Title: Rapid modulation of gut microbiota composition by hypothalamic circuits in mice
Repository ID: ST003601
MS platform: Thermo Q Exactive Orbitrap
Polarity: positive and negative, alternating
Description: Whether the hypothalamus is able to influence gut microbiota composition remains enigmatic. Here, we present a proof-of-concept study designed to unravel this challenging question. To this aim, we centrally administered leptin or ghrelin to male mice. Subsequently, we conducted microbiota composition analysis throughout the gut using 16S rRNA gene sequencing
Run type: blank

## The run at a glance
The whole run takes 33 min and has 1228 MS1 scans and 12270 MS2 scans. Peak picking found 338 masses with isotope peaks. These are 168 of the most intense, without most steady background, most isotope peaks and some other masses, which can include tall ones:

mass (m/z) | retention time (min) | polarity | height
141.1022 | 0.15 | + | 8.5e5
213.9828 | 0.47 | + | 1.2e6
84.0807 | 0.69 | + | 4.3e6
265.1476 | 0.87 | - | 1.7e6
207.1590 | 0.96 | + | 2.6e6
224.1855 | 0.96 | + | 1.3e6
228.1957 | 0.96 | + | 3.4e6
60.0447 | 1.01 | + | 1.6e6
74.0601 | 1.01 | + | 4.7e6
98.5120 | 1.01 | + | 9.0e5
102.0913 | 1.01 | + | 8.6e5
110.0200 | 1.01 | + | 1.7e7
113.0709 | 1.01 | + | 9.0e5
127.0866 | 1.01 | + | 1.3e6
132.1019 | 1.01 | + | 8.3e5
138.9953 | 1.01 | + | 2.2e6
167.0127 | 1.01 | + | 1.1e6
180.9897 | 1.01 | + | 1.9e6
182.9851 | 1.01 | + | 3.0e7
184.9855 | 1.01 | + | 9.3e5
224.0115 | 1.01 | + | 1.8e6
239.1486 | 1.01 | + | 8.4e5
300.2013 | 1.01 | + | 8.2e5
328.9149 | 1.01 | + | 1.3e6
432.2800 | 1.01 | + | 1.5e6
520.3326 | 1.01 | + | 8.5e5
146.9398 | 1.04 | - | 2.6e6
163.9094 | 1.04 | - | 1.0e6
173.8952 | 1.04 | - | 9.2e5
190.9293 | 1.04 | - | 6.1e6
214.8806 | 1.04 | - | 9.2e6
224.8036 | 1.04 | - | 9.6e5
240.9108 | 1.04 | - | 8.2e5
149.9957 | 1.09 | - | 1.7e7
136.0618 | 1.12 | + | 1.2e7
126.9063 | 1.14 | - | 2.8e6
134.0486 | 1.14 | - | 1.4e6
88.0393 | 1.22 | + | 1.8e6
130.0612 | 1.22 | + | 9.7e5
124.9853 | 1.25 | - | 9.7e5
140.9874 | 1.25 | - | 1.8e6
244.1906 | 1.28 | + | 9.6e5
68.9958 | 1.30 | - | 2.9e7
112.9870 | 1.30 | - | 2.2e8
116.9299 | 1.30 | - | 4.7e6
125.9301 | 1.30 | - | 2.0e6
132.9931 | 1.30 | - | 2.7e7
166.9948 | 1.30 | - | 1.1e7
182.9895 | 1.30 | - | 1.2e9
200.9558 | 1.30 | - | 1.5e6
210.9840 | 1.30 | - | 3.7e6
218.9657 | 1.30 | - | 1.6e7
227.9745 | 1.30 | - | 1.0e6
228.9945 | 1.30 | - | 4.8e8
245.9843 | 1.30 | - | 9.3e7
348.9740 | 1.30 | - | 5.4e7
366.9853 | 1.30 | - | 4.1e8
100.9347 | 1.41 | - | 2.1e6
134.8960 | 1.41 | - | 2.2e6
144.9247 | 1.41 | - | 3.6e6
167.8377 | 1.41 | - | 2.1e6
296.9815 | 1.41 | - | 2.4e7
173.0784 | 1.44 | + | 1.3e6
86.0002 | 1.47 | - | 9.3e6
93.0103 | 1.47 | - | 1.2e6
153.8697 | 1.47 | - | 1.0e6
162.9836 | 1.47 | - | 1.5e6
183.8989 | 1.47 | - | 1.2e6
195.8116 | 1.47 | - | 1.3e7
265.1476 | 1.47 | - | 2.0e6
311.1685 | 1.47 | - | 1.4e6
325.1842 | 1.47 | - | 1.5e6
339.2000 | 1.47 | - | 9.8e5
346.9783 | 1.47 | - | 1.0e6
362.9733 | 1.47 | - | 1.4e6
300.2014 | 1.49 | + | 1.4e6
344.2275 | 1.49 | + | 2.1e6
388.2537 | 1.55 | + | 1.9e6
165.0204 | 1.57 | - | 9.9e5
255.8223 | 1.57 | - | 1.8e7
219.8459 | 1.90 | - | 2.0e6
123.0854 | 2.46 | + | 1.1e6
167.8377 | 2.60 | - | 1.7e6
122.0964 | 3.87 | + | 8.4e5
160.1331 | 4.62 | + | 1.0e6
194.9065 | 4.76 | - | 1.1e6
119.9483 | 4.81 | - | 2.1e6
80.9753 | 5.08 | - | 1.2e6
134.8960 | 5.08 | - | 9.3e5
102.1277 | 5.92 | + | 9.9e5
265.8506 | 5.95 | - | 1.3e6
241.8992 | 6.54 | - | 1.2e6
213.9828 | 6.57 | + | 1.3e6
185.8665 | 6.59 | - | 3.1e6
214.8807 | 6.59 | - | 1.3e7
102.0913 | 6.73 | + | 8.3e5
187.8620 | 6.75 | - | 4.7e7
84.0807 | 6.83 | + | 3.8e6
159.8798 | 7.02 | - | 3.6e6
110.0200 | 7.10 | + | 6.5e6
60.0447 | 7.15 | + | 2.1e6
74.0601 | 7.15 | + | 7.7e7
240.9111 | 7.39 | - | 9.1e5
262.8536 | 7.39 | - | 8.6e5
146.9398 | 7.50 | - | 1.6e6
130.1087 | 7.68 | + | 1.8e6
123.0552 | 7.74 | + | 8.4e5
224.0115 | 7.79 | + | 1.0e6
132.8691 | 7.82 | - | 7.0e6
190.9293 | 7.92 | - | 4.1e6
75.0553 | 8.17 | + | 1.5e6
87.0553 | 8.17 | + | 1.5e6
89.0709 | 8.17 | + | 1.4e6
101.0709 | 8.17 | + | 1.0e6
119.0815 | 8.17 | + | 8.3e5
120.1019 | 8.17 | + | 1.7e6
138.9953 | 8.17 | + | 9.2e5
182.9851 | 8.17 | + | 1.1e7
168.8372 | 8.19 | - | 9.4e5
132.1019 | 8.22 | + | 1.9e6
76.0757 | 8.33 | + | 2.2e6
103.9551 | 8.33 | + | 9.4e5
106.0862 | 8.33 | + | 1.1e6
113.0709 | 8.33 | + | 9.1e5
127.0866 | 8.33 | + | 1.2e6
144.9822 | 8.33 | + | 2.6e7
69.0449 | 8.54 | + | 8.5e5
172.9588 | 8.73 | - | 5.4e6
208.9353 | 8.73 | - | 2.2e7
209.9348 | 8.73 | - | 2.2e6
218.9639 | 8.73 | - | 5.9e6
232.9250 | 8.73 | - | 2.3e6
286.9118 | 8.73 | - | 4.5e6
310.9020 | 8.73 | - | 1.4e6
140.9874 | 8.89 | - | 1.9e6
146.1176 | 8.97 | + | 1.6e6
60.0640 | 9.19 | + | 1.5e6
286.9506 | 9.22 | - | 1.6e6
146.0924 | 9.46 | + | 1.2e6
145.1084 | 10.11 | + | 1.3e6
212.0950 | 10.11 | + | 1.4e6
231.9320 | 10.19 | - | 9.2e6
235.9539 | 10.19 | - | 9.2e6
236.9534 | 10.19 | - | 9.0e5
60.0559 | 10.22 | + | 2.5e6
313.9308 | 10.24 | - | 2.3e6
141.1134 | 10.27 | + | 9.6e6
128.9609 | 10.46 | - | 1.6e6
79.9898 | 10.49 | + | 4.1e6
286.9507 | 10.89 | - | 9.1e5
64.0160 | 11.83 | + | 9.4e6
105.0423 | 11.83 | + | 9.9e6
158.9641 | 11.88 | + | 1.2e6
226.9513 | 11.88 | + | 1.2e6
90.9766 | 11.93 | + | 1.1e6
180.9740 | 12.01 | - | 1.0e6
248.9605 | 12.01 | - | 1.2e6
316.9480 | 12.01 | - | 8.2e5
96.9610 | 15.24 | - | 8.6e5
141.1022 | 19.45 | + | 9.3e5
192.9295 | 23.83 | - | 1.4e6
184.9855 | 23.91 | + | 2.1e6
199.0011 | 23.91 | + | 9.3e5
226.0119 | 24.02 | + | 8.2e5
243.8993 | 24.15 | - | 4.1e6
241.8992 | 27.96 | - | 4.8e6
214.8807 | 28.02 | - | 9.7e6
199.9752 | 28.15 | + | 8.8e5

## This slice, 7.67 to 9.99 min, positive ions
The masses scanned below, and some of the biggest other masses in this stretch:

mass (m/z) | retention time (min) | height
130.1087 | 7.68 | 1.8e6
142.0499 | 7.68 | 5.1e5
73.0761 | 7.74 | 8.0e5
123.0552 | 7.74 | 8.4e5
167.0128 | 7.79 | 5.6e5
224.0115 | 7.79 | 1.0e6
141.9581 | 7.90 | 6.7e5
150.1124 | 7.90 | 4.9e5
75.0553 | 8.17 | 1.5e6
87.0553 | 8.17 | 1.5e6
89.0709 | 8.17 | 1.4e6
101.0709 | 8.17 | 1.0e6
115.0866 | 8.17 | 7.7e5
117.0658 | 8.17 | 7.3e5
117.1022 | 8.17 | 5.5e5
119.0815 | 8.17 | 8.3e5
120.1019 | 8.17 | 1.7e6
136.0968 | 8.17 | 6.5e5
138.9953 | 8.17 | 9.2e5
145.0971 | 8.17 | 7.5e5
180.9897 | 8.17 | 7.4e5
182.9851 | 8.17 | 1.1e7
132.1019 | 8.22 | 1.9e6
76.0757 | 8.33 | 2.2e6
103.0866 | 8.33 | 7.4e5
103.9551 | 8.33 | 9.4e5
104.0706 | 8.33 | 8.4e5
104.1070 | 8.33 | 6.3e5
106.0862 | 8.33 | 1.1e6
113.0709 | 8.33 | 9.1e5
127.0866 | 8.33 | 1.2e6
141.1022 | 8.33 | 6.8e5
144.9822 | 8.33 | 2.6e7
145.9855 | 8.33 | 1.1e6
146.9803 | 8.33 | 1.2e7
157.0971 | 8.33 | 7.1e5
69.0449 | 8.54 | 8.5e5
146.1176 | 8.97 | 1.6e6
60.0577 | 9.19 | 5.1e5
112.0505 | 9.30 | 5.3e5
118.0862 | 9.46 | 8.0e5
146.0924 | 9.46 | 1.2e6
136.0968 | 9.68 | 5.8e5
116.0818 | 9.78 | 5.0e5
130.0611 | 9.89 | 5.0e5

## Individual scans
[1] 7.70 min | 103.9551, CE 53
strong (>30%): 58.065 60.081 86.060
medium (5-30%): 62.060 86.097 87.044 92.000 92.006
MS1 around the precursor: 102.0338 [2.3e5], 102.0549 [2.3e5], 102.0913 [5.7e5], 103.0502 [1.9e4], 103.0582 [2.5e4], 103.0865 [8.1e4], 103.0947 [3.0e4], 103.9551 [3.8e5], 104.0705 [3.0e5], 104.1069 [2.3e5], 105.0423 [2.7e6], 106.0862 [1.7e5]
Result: Unassigned. The spectrum may be mixed.

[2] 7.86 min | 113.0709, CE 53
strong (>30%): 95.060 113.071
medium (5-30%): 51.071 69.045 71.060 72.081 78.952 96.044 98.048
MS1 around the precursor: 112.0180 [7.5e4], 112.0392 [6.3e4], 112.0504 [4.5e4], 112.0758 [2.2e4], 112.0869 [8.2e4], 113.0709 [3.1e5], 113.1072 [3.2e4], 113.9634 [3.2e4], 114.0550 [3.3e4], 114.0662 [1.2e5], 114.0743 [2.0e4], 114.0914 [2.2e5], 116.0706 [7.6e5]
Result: Likely formula C5H8N2O ([M+H]+, ion C5H9N2O+).
Assigned peaks: m/z 69.045 C3H5N2+ (C2H4O lost); m/z 71.060 C3H7N2+ (C2H2O lost); m/z 95.060 C5H7N2+ (H2O lost); m/z 96.044 C5H6NO+ (NH3 lost); m/z 113.071 precursor

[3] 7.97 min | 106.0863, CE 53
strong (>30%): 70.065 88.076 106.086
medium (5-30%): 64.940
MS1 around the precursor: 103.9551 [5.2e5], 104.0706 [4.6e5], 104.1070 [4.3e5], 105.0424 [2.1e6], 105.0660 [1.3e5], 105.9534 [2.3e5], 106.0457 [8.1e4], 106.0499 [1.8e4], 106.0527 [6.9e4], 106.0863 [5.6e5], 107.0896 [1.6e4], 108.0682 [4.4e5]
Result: Likely formula C4H11NO2 ([M+H]+, ion C4H12NO2+).
Candidates for C4H11NO2 [M+H]+, with the chance of each: 0.26 Diethanolamine, OCCNCCO; 0.10 1-aminobutane-1,3-diol, CC(O)CC(N)O; 0.08 1-(methylamino)propane-2,2-diol, CNCC(C)(O)O; 0.56 none of these
Assigned peaks: m/z 70.065 C4H8N+ (2 H2O lost); m/z 88.076 C4H10NO+ (H2O lost); m/z 106.086 precursor

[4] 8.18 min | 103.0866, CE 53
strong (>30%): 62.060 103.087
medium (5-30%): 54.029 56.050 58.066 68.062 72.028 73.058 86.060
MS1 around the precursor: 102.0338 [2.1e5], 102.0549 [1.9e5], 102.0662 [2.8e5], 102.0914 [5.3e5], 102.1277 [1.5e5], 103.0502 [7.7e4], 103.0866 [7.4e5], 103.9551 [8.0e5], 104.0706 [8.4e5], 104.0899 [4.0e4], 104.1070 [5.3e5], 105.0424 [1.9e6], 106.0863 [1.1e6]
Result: The ion is C4H11N2O+.
Assigned peaks: m/z 56.050 C3H6N+ (CH5NO lost); m/z 58.066 C3H8N+ (CH3NO lost); m/z 62.060 C2H8NO+ (C2H3N lost); m/z 86.060 C4H8NO+ (NH3 lost); m/z 103.087 precursor

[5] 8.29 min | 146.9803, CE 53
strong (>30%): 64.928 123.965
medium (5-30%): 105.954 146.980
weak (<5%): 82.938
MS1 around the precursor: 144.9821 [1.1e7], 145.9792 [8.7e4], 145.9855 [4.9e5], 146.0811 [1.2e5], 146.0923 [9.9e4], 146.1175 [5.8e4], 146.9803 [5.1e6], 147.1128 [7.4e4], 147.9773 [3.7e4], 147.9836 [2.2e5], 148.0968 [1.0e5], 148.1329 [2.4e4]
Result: Reads as inorganic or metal-containing ion.

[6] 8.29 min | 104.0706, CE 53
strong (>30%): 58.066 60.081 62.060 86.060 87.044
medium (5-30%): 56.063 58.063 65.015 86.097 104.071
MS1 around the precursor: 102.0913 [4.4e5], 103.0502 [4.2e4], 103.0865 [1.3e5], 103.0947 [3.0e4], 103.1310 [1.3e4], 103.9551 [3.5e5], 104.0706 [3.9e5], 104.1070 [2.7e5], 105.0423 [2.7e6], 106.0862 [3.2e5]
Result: Likely formula C4H9NO2 ([M+H]+, ion C4H10NO2+). The spectrum may be mixed.
Candidates for C4H9NO2 [M+H]+, with the chance of each: 0.12 gamma-Aminobutyric acid, NCCCC(=O)O; 0.08 HBA, CC(O)CC(N)=O; 0.04 2-aminobutyric acid, CCC(N)C(=O)O; 0.76 none of these
Assigned peaks: m/z 58.066 C3H8N+ (CH2O2 lost); m/z 60.081 C3H10N+ (CO2 lost); m/z 62.060 C2H8NO+ (C2H2O lost); m/z 86.060 C4H8NO+ (H2O lost); m/z 87.044 C4H7O2+ (NH3 lost); m/z 104.071 precursor

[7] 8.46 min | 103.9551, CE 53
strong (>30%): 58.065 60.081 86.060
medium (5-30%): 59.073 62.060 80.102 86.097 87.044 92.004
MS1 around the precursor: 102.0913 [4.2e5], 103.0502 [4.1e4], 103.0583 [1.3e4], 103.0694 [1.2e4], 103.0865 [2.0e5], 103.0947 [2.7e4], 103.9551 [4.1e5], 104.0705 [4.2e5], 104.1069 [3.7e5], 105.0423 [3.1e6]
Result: No annotation. The spectrum may be mixed.

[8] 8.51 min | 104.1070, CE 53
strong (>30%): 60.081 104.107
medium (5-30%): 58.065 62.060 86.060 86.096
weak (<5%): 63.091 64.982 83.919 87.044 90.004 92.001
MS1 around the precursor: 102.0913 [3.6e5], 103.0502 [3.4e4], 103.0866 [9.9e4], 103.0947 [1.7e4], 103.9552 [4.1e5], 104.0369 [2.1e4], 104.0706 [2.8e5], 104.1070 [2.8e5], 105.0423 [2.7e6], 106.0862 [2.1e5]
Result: The ion is C5H14NO+.
Assigned peaks: m/z 58.065 C3H8N+ (C2H6O lost); m/z 60.081 C3H10N+ (C2H4O lost); m/z 62.060 C2H8NO+ (C3H6 lost); m/z 86.096 C5H12N+ (H2O lost); m/z 104.107 precursor

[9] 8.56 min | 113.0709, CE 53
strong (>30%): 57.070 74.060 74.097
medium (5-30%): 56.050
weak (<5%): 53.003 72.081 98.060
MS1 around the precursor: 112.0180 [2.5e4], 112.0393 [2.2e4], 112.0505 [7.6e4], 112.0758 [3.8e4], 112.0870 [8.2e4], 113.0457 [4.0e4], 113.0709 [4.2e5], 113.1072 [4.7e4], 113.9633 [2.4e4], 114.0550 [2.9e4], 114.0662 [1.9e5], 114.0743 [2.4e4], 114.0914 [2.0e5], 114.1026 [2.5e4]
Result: The ion is C5H9N2O+. Another ion of the same compound would help confirm this. Much of the strong signal is not assigned to this ion.

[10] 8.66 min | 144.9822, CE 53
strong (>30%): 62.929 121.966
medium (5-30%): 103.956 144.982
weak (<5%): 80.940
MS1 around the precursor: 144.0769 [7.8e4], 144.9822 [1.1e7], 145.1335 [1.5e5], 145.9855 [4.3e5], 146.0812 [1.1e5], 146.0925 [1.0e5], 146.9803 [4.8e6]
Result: Reads as inorganic or metal-containing ion.

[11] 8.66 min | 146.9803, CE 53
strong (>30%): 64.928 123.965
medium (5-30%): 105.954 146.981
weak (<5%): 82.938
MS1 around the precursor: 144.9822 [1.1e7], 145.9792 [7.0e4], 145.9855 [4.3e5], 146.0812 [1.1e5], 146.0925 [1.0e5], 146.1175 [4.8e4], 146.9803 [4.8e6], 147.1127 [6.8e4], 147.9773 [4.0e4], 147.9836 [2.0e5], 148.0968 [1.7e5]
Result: Reads as inorganic or metal-containing ion.

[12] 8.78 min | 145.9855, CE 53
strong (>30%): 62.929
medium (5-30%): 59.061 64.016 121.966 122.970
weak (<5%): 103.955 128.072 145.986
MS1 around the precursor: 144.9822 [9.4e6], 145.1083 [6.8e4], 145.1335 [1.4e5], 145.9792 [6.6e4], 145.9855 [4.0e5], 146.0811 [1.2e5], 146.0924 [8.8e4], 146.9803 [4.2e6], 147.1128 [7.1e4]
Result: Reads as inorganic or metal-containing ion.

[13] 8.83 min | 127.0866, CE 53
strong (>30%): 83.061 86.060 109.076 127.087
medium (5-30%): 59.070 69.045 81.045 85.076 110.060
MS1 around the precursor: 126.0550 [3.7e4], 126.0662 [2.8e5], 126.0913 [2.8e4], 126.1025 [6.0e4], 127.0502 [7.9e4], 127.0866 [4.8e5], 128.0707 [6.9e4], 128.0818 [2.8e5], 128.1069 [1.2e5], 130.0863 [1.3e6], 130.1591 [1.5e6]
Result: The ion is C6H11N2O+.
Assigned peaks: m/z 69.045 C3H5N2+ (C3H6O lost); m/z 81.045 C4H5N2+ (C2H6O lost); m/z 83.061 C4H7N2+ (C2H4O lost); m/z 85.076 C4H9N2+ (C2H2O lost); m/z 86.060 C4H8NO+ (C2H3N lost); m/z 109.076 C6H9N2+ (H2O lost); m/z 110.060 C6H8NO+ (NH3 lost); m/z 127.087 precursor

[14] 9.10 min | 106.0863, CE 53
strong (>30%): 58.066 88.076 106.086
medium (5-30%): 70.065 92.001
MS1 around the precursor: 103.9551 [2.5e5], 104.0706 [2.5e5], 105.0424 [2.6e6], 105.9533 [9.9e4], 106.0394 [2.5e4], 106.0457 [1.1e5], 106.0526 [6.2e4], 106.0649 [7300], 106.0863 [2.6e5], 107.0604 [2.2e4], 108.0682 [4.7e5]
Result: Likely formula C4H11NO2 ([M+H]+, ion C4H12NO2+).
Candidates for C4H11NO2 [M+H]+, with the chance of each: 0.39 Diethanolamine, OCCNCCO; 0.61 none of these
Assigned peaks: m/z 58.066 C3H8N+ (CH4O2 lost); m/z 70.065 C4H8N+ (2 H2O lost); m/z 88.076 C4H10NO+ (H2O lost); m/z 106.086 precursor

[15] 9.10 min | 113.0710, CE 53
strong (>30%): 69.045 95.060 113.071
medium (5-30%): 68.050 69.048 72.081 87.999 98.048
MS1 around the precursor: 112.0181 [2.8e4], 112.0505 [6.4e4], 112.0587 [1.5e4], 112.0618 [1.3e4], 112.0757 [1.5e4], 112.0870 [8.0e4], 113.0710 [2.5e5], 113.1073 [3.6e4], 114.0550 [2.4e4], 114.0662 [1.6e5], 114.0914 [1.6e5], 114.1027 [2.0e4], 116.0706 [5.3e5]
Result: Likely formula C5H8N2O ([M+H]+, ion C5H9N2O+).
Assigned peaks: m/z 68.050 C4H6N+ (CH3NO lost); m/z 69.045 C3H5N2+ (C2H4O lost); m/z 95.060 C5H7N2+ (H2O lost); m/z 113.071 precursor

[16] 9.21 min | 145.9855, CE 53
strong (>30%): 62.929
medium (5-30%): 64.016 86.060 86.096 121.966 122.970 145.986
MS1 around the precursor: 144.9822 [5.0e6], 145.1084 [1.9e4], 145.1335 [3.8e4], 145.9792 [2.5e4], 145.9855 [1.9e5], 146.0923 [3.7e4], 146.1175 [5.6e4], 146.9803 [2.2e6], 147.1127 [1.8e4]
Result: Reads as inorganic or metal-containing ion.

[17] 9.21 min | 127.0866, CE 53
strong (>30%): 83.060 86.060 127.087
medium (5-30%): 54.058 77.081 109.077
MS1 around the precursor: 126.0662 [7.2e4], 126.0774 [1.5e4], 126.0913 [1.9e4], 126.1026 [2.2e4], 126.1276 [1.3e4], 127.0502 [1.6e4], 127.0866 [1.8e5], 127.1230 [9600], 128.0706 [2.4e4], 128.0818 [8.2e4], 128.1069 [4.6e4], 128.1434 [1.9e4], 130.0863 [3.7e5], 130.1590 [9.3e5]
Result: The ion is C6H11N2O+.
Assigned peaks: m/z 83.060 C4H7N2+ (C2H4O lost); m/z 86.060 C4H8NO+ (C2H3N lost); m/z 109.077 C6H9N2+ (H2O lost); m/z 127.087 precursor

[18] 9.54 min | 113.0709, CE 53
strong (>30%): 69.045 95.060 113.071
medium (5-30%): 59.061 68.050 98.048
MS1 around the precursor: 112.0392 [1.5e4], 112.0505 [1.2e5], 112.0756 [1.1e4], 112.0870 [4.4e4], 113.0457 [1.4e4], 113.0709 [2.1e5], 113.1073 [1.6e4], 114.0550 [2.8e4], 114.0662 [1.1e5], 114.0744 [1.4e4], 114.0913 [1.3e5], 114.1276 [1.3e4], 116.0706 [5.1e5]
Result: The ion is C5H9N2O+.
Assigned peaks: m/z 59.061 C2H7N2+ (C3H2O lost); m/z 68.050 C4H6N+ (CH3NO lost); m/z 69.045 C3H5N2+ (C2H4O lost); m/z 95.060 C5H7N2+ (H2O lost); m/z 113.071 precursor

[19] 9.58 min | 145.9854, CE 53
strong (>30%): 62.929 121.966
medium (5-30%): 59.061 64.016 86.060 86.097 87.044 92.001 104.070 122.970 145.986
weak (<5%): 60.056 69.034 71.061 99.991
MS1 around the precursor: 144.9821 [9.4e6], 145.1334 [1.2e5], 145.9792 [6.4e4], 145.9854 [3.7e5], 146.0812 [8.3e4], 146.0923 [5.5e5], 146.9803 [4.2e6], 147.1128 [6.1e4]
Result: Reads as inorganic or metal-containing ion. The spectrum may be mixed.

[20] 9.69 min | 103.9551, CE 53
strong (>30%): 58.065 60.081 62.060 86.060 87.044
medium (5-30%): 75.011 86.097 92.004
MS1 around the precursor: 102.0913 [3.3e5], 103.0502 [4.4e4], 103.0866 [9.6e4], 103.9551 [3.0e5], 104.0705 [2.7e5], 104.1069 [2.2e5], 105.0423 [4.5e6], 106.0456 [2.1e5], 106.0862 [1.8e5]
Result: Unknown. The spectrum may be mixed.

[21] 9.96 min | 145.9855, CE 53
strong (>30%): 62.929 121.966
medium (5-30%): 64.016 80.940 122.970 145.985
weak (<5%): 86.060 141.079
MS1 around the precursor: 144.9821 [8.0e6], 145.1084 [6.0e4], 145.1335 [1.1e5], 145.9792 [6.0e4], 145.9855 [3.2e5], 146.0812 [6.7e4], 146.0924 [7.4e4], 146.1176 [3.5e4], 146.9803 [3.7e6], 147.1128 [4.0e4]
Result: Reads as inorganic or metal-containing ion.

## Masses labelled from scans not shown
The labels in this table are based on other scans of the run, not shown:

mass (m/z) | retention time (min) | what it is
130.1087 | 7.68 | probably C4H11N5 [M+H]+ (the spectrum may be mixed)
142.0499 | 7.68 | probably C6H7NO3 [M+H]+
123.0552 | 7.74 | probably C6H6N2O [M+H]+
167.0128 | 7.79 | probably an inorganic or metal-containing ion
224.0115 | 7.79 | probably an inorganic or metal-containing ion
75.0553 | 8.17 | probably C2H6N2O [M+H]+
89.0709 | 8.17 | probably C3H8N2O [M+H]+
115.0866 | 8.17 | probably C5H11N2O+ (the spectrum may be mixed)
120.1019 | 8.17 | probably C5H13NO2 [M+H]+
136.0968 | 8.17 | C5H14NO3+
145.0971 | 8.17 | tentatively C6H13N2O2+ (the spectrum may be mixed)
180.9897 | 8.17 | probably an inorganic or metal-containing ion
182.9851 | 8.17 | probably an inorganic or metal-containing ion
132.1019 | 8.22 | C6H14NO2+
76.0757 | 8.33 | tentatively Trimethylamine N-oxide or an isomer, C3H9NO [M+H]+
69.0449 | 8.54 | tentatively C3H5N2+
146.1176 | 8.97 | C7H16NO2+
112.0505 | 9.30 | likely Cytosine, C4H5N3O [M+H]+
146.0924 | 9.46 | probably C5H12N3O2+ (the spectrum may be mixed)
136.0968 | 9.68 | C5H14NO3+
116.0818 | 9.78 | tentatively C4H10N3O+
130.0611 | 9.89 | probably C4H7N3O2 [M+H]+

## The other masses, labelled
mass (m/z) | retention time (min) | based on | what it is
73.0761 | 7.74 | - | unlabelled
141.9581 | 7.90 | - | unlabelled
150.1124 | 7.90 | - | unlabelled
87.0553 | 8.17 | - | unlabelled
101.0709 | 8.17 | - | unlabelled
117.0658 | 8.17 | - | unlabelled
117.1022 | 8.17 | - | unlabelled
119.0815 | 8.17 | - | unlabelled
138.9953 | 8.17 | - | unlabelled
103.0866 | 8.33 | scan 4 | C4H11N2O+
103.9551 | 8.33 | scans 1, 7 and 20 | unlabelled
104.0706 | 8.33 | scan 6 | probably C4H9NO2 [M+H]+ (the spectrum may be mixed)
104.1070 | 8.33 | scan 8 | C5H14NO+
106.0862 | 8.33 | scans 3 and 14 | probably C4H11NO2 [M+H]+
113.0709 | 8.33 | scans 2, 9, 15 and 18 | probably C5H8N2O [M+H]+
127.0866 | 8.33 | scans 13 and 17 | C6H11N2O+
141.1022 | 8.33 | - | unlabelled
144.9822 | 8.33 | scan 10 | probably an inorganic or metal-containing ion
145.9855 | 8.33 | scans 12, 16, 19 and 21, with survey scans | probably an isotope peak of 144.9822
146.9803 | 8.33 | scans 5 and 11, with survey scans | probably an isotope peak of 144.9822
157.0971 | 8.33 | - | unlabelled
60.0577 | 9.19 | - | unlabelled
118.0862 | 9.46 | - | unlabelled